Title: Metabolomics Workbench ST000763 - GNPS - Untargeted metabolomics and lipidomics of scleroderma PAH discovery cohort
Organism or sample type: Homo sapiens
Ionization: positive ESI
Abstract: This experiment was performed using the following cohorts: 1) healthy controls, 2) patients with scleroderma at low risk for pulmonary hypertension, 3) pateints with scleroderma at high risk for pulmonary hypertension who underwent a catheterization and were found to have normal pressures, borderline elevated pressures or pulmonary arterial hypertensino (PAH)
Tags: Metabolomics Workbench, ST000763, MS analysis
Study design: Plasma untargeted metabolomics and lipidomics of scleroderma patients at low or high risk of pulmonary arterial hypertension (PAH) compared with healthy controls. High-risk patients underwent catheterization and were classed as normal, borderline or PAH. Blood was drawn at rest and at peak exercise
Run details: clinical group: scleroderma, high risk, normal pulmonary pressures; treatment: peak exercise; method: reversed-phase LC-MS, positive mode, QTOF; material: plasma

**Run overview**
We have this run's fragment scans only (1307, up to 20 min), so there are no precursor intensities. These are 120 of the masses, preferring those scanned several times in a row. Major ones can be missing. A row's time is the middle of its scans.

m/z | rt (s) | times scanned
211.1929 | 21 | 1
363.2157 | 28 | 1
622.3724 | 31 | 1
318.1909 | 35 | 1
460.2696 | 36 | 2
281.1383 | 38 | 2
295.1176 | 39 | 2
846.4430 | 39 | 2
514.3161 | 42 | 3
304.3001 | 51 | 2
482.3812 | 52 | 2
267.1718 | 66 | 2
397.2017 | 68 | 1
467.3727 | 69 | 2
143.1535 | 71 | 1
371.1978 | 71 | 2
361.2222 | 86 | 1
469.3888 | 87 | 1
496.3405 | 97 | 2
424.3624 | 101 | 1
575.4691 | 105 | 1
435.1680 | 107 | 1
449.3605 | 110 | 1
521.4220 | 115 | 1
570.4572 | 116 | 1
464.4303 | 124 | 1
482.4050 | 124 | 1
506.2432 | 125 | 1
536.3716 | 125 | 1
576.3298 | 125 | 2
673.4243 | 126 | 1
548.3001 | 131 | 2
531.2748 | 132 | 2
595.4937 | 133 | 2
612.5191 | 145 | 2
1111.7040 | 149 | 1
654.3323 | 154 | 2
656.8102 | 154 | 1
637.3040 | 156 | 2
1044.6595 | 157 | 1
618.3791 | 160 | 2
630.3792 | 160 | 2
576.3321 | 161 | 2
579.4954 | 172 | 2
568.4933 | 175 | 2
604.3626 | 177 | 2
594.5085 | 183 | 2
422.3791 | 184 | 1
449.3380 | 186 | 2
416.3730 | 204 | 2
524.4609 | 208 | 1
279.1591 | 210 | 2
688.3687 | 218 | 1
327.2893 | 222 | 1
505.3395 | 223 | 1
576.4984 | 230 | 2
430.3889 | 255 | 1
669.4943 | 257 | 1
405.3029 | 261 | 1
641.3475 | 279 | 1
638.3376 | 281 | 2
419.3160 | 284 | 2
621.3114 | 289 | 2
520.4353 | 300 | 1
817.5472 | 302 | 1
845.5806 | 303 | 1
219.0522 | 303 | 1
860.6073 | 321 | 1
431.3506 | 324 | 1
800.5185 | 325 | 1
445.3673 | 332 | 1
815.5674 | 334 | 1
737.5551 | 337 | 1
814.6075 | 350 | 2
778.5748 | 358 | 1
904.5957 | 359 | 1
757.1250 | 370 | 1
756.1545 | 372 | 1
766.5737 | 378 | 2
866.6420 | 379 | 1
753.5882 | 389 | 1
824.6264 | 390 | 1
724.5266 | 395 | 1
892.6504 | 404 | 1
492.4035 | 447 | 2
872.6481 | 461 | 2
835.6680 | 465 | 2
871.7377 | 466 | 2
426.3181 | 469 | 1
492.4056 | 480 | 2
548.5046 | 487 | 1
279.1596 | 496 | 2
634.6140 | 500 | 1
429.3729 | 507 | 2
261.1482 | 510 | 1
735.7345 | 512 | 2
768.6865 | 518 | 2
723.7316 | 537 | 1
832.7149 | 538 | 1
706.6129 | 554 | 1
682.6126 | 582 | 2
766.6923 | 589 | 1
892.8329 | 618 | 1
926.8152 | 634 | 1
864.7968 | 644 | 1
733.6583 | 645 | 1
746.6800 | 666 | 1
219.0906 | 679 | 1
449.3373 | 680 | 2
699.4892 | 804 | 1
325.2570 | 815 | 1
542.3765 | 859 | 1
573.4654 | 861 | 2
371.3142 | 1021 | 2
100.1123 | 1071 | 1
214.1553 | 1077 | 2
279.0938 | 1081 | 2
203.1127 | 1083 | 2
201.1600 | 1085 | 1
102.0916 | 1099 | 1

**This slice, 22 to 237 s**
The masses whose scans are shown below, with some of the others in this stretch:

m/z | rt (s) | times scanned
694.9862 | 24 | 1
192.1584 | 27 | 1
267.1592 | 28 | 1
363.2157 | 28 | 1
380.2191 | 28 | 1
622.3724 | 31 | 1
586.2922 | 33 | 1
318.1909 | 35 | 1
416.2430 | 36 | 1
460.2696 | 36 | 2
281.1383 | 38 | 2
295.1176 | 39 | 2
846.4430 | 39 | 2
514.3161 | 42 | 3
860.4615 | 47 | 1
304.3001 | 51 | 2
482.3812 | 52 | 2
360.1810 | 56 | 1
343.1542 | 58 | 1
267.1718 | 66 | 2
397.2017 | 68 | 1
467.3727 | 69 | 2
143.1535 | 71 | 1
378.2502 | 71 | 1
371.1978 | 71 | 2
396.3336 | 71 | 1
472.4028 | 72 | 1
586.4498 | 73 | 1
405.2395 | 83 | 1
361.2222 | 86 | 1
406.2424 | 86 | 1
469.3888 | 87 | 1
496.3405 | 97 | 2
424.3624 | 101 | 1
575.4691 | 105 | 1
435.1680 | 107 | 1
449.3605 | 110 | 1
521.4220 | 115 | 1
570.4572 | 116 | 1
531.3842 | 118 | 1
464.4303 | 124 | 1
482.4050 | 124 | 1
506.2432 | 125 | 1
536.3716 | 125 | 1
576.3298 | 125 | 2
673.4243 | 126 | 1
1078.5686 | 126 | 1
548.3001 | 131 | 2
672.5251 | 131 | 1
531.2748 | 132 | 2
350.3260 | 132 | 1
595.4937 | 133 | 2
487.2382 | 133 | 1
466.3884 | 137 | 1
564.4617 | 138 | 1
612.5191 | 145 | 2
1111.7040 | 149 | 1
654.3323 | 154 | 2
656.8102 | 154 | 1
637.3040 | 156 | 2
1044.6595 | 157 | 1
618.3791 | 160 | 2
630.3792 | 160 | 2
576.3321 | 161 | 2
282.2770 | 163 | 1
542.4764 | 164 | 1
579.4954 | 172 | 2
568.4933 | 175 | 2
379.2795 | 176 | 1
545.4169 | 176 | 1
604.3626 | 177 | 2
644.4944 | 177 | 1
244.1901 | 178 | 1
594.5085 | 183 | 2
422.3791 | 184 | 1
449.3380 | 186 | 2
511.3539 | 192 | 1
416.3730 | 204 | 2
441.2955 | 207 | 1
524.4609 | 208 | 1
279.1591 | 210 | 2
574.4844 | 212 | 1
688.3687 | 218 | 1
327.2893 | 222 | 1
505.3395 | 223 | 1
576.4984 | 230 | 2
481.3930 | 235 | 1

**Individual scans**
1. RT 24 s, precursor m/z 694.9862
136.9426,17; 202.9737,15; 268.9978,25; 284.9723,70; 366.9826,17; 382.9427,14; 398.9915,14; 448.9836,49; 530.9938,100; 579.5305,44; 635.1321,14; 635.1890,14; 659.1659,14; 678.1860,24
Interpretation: Reads as inorganic or metal-containing ion. This scan alone may not settle the call.

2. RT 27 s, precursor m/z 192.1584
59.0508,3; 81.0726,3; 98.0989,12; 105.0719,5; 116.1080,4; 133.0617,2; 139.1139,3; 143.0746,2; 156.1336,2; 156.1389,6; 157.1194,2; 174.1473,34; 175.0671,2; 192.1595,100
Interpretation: Composition C9H22NO3+; not identified further. This scan alone may not settle the call.

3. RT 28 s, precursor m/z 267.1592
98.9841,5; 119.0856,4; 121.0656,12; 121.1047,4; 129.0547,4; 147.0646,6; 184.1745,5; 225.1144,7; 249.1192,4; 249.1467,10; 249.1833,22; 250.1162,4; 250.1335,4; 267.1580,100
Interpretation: Ion C15H23O4+, likely [M+H]+ of C15H22O4; structure open.

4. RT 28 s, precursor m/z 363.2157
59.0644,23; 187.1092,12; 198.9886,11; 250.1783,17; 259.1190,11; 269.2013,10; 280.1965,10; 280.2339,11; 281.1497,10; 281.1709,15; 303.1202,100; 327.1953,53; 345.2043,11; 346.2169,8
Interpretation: Losses from the precursor: 2 H2O to 327.1953.

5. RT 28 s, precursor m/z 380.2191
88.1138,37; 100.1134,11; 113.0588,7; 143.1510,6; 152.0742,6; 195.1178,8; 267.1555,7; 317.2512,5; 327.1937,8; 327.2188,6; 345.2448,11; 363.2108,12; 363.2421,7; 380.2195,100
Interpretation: No confident match or formula.

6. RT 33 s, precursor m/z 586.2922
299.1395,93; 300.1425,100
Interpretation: Candidate ion formulas, none certain: C30H46NNaO7P+, score 0.26.

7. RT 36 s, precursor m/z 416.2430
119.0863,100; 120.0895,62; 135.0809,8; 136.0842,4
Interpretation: Small ions: 135.0809 C9H11O+, 119.0863 C9H11+.

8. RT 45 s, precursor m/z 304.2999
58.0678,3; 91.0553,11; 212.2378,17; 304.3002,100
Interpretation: Benzododecinium, CCCCCCCCCCCC[N+](C)(C)Cc1ccccc1 or a close isomer (C21H38N, [M]+). Likely class: Benzene and substituted derivatives.
Annotated peaks:
91.0553 C7H7+
212.2378 C14H30N+ loss of C7H8
304.3002 precursor

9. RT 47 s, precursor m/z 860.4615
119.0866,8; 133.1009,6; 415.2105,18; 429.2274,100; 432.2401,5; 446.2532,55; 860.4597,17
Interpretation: Small ions: 133.1009 C10H13+, 119.0866 C9H11+.

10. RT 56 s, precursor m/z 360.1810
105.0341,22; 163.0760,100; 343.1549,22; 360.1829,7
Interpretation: [M+NH4]+ of C20H22O5; a weak lead is Di(propylene glycol) dibenzoate, CC(COCC(C)OC(=O)c1ccccc1)OC(=O)c1ccccc1 or something close to it.
Structure candidates for C20H22O5 [M+NH4]+, most likely first:
Di(propylene glycol) dibenzoate, CC(COCC(C)OC(=O)c1ccccc1)OC(=O)c1ccccc1 (0.40)
3-(3-benzoyloxypropoxy)propyl benzoate, O=C(OCCCOCCCOC(=O)c1ccccc1)c1ccccc1 (0.08)
2-(2-benzoyloxypropoxy)propyl benzoate, CC(COC(=O)c1ccccc1)OCC(C)OC(=O)c1ccccc1 (0.04)
2-(1-benzoyloxypropan-2-yloxy)propyl benzoate, CC(COC(=O)c1ccccc1)OC(C)COC(=O)c1ccccc1 (0.03)
something else (0.45)
Annotated peaks:
105.0341 C7H5O+
163.0760 C10H11O2+
343.1549 C20H23O5+ loss of NH3
360.1829 precursor

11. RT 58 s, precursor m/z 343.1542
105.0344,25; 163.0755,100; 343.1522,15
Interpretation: Appears at about the same time as scan 10, and together they fit one molecule, C20H22O5, as [M+NH4]+ there and [M+H]+ here. That would make the ion C20H23O5+.
Annotated peaks:
105.0344 C7H5O+
163.0755 C10H11O2+
343.1522 precursor

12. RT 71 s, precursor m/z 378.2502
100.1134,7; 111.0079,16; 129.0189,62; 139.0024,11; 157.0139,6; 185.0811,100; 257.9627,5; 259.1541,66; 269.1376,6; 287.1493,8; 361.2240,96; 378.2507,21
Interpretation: Likely Tributyl citrate, CCCCOC(=O)CC(O)(CC(=O)OCCCC)C(=O)OCCCC (C18H32O7, [M+NH4]+).
Structure candidates for C18H32O7 [M+NH4]+, most likely first:
Tributyl citrate, CCCCOC(=O)CC(O)(CC(=O)OCCCC)C(=O)OCCCC (0.71)
dibutyl 2-(1-butylperoxyethenyl)-2-hydroxybutanedioate, C=C(OOCCCC)C(O)(CC(=O)OCCCC)C(=O)OCCCC (0.08)
tris(2-methylpropyl) 2-hydroxypropane-1,2,3-tricarboxylate, CC(C)COC(=O)CC(O)(CC(=O)OCC(C)C)C(=O)OCC(C)C (0.07)
CCCCOC(=O)CC(O)(CC(=O)OCC(C)C)C(=O)OCCCC (0.04)
tributyl 1-hydroxypropane-1,2,3-tricarboxylate, CCCCOC(=O)CC(C(=O)OCCCC)C(O)C(=O)OCCCC (0.03)
something else (0.07)
Annotated peaks:
111.0079 C5H3O3+
129.0189 C5H5O4+
157.0139 C6H5O5+
185.0811 C9H13O4+
259.1541 C13H23O5+
361.2240 C18H33O7+ loss of NH3
378.2507 precursor

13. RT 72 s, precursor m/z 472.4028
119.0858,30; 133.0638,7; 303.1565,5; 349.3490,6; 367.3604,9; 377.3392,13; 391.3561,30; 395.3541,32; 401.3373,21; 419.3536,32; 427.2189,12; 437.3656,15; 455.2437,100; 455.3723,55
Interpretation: Losses from the precursor: H2O + NH3 to 437.3656. Small ions: 119.0858 C9H11+.

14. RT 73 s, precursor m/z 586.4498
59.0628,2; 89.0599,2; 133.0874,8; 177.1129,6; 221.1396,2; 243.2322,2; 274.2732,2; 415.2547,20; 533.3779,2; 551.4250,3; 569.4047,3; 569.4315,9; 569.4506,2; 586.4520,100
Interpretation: Ion C29H64NO10+, likely [M+NH4]+ of C29H60O10; structure open.
Structure candidates for C29H60O10 [M+NH4]+, most likely first:
CCCCCCCCCCCOCCOCCOCCOCCOCCOCCOCCOCCOCCO (0.24)
CCCCCCCCCC(C)OCCOCCOCCOCCOCCOCCOCCOCCOCCO (in silico) (0.05)
something else (0.71)
Annotated peaks:
89.0599 C4H9O2+
177.1129 C8H17O4+
221.1396 C10H21O5+
243.2322 C15H31O2+
274.2732 C16H36NO2+
415.2547 C18H39O10+
586.4520 precursor

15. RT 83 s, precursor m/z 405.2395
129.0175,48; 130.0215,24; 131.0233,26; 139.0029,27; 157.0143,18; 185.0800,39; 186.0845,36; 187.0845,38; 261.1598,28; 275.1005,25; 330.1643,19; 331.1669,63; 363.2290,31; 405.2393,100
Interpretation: Losses from the precursor: C2H2O to 363.2290.

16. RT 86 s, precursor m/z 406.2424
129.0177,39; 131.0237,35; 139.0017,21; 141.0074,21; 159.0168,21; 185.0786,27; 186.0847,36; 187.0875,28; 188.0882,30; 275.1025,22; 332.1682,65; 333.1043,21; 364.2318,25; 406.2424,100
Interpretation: Reads as siloxane background ion. This scan alone may not settle the call.

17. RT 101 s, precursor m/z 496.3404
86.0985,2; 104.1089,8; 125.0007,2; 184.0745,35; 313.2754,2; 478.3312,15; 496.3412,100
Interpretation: Lipid LPC 16:0 (C24H50NO7P, [M+H]+), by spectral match.
Annotated peaks:
125.0007 C2H6O4P+
184.0745 C5H15NO4P+
313.2754 C19H37O3+
478.3312 C24H49NO6P+ loss of H2O
496.3412 precursor

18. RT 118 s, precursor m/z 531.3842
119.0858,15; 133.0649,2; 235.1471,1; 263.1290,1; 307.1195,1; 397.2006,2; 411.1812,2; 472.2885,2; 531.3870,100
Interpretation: Ion C27H56NaO8+, likely [M+Na]+ of C27H56O8; structure open. This ion alone may not settle the call.
Annotated peaks:
119.0858 C9H11+
133.0649 C9H9O+
531.3870 precursor

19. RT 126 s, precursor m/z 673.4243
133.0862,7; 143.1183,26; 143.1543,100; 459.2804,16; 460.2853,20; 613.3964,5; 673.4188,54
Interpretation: Small ions: 143.1543 C8H19N2+, 143.1183 C7H15N2O+, 133.0862 C6H13O3+.

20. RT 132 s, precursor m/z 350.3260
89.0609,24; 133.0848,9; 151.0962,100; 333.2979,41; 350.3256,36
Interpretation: Composition C19H44NO4+; not identified further. This ion alone may not settle the call.
Annotated peaks:
151.0962 C6H15O4+
350.3256 precursor

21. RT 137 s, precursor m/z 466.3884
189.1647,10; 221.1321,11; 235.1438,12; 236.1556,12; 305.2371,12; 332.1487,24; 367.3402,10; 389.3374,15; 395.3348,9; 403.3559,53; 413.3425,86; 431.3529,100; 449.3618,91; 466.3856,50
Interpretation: Tentative composition C28H52NO4+.
Annotated peaks:
189.1647 C14H21+
221.1321 C17H17+
236.1556 C18H20+•
305.2371 C19H31NO2+•
403.3559 C27H47O2+ loss of CH5NO2
413.3425 C28H45O2+ loss of 2 H2O + NH3
431.3529 C28H47O3+ loss of H2O + NH3
449.3618 C28H49O4+ loss of NH3
466.3856 precursor

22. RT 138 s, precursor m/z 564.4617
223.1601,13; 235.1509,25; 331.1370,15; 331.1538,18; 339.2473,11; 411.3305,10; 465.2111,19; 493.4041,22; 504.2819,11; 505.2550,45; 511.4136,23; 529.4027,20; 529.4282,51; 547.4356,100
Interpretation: Tentative composition C34H62NO5+.
Annotated peaks:
493.4041 C34H53O2+
511.4136 C34H55O3+ loss of 2 H2O + NH3
529.4282 C34H57O4+ loss of H2O + NH3
547.4356 C34H59O5+ loss of NH3

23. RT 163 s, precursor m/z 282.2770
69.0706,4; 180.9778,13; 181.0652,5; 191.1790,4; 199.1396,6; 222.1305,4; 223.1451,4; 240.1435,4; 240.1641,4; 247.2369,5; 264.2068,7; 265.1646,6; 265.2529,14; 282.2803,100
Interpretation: Small ions: 69.0706 C5H9+.

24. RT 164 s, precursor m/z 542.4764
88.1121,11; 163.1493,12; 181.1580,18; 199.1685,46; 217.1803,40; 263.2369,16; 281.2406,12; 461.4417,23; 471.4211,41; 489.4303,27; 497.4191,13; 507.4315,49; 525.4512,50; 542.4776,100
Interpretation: Composition C32H64NO5+; not identified further.
Annotated peaks:
163.1493 C12H19+
217.1803 C12H25O3+
263.2369 C18H31O+
471.4211 C32H55O2+
489.4303 C32H57O3+ loss of 2 H2O + NH3
497.4191 C30H57O5+ loss of C2H7N
525.4512 C32H61O5+ loss of NH3
542.4776 precursor

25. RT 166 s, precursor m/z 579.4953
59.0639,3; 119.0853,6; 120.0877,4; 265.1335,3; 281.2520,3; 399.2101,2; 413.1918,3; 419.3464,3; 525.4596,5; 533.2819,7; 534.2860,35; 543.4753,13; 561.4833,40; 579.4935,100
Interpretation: Losses from the precursor: 2 H2O to 543.4753. Small ions: 119.0853 C9H11+.

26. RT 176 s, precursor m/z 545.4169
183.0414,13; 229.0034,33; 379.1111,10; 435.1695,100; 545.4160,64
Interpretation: Tentative composition C32H58NaO5+. This ion alone may not settle the call. Some main peaks are unassigned, so the spectrum may be mixed.

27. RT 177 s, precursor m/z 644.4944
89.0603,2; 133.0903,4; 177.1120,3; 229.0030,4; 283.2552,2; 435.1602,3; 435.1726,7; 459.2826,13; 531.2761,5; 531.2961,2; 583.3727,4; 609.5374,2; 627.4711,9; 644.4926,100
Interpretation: [M+NH4]+ of C32H66O11; a weak lead is CCCCCCCCCCCCOCCOCCOCCOCCOCCOCCOCCOCCOCCOCCO or something close to it.

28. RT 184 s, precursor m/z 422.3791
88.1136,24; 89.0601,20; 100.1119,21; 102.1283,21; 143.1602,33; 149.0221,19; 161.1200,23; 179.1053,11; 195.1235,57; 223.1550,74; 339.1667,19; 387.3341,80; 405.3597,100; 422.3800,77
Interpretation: Small ions: 102.1283 C6H16N+, 100.1119 C6H14N+, 89.0601 C4H9O2+.

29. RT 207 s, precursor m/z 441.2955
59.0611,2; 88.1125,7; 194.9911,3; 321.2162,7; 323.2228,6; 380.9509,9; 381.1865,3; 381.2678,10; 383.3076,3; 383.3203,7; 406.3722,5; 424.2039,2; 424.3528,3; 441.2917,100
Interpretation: Small ions: 88.1125 C5H14N+, 59.0611 C2H7N2+.

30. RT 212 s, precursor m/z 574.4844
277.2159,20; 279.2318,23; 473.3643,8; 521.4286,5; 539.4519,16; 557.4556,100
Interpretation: Composition C36H64NO4+; not identified further.
Annotated peaks:
277.2159 C18H29O2+
279.2318 C18H31O2+
473.3643 C30H49O4+
557.4556 C36H61O4+ loss of NH3

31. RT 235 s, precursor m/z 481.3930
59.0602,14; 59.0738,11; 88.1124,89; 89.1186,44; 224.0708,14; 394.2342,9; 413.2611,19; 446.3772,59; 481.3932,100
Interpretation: Small ions: 88.1124 C5H14N+, 59.0602 C2H7N2+.

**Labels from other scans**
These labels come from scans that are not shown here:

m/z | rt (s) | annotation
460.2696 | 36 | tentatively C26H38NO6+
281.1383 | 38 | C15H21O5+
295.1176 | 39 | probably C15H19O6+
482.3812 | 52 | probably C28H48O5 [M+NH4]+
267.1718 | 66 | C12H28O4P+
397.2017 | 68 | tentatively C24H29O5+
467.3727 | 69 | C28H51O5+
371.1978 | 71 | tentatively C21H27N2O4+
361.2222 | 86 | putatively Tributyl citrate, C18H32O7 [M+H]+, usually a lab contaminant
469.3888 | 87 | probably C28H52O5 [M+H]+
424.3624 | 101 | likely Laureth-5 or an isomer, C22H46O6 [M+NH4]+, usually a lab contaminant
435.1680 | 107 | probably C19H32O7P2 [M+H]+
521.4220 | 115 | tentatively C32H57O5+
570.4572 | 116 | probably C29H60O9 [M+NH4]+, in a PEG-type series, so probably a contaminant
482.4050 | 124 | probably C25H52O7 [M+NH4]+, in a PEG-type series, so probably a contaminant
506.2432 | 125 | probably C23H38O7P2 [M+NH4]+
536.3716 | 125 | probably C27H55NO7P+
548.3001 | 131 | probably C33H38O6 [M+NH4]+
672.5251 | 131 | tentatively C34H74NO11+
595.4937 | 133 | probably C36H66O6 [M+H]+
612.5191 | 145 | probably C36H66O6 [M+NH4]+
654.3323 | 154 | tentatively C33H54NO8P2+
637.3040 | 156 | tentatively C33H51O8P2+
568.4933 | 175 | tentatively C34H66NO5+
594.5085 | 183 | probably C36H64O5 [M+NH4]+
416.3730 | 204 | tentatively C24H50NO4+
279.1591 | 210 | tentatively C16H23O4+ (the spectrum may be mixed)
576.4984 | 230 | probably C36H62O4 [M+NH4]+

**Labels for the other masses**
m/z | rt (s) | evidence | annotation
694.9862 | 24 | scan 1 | probably an inorganic or metal-containing ion
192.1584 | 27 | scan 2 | probably C9H22NO3+
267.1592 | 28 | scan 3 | probably C15H22O4 [M+H]+
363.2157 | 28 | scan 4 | not assigned
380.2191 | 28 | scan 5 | not assigned
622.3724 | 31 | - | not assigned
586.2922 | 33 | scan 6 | not assigned
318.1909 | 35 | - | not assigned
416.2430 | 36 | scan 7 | not assigned
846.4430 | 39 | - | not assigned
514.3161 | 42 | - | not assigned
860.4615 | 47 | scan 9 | not assigned
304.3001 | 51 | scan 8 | Benzododecinium or an isomer, C21H38N [M]+, usually a lab contaminant
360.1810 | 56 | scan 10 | tentatively Di(propylene glycol) dibenzoate or an isomer, C20H22O5 [M+NH4]+, usually a lab contaminant
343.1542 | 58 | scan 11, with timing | probably [M+H]+ of the molecule that gives 360.1810 (tentatively Di(propylene glycol) dibenzoate or an isomer), usually a lab contaminant
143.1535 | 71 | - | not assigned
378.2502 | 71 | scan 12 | likely Tributyl citrate, C18H32O7 [M+NH4]+, usually a lab contaminant
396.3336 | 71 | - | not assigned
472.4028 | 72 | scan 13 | not assigned
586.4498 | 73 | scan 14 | probably C29H60O10 [M+NH4]+
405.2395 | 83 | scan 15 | not assigned
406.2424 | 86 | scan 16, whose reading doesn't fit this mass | not assigned
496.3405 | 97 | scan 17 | putatively LPC 16:0, C24H50NO7P [M+H]+
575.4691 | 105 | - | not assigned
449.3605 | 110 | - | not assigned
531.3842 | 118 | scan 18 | probably C27H56O8 [M+Na]+
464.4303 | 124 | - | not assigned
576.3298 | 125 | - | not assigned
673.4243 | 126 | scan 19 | not assigned
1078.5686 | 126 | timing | probably [2M+NH4]+ of the molecule that gives 548.3001 (C33H38O6)
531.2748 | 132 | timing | probably [M+H]+ of the molecule that gives 548.3001 (C33H38O6)
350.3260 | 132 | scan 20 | probably C19H44NO4+, in a PEG-type series, so probably a contaminant
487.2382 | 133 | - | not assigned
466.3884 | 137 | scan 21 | tentatively C28H52NO4+
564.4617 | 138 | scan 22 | tentatively C34H62NO5+
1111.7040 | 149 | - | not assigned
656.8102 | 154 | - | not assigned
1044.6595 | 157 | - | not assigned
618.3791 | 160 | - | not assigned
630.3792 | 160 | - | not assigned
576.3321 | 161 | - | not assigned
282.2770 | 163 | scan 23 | not assigned
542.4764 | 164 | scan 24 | C32H64NO5+
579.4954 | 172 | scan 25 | not assigned
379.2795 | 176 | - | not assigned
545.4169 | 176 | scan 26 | tentatively C32H58NaO5+ (the spectrum may be mixed)
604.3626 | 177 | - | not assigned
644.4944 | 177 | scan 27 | tentatively CCCCCCCCCCCCOCCOCCOCCOCCOCCOCCOCCOCCOCCOCCO or an isomer, C32H66O11 [M+NH4]+, usually a lab contaminant
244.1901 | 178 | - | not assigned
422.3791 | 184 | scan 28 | not assigned
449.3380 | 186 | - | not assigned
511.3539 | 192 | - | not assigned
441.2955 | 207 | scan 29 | not assigned
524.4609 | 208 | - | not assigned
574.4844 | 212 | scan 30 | C36H64NO4+
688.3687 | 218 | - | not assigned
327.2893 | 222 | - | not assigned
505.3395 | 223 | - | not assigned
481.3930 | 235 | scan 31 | not assigned

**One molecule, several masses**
- At 56 s, 2 masses probably come from one molecule, tentatively Di(propylene glycol) dibenzoate or an isomer (C20H22O5), usually a lab contaminant: 360.1810 [M+NH4]+ and 343.1542 [M+H]+.
- At 131 s, 3 masses probably come from one molecule, C33H38O6: 548.3001 [M+NH4]+, 531.2748 [M+H]+ and 1078.5686 [2M+NH4]+.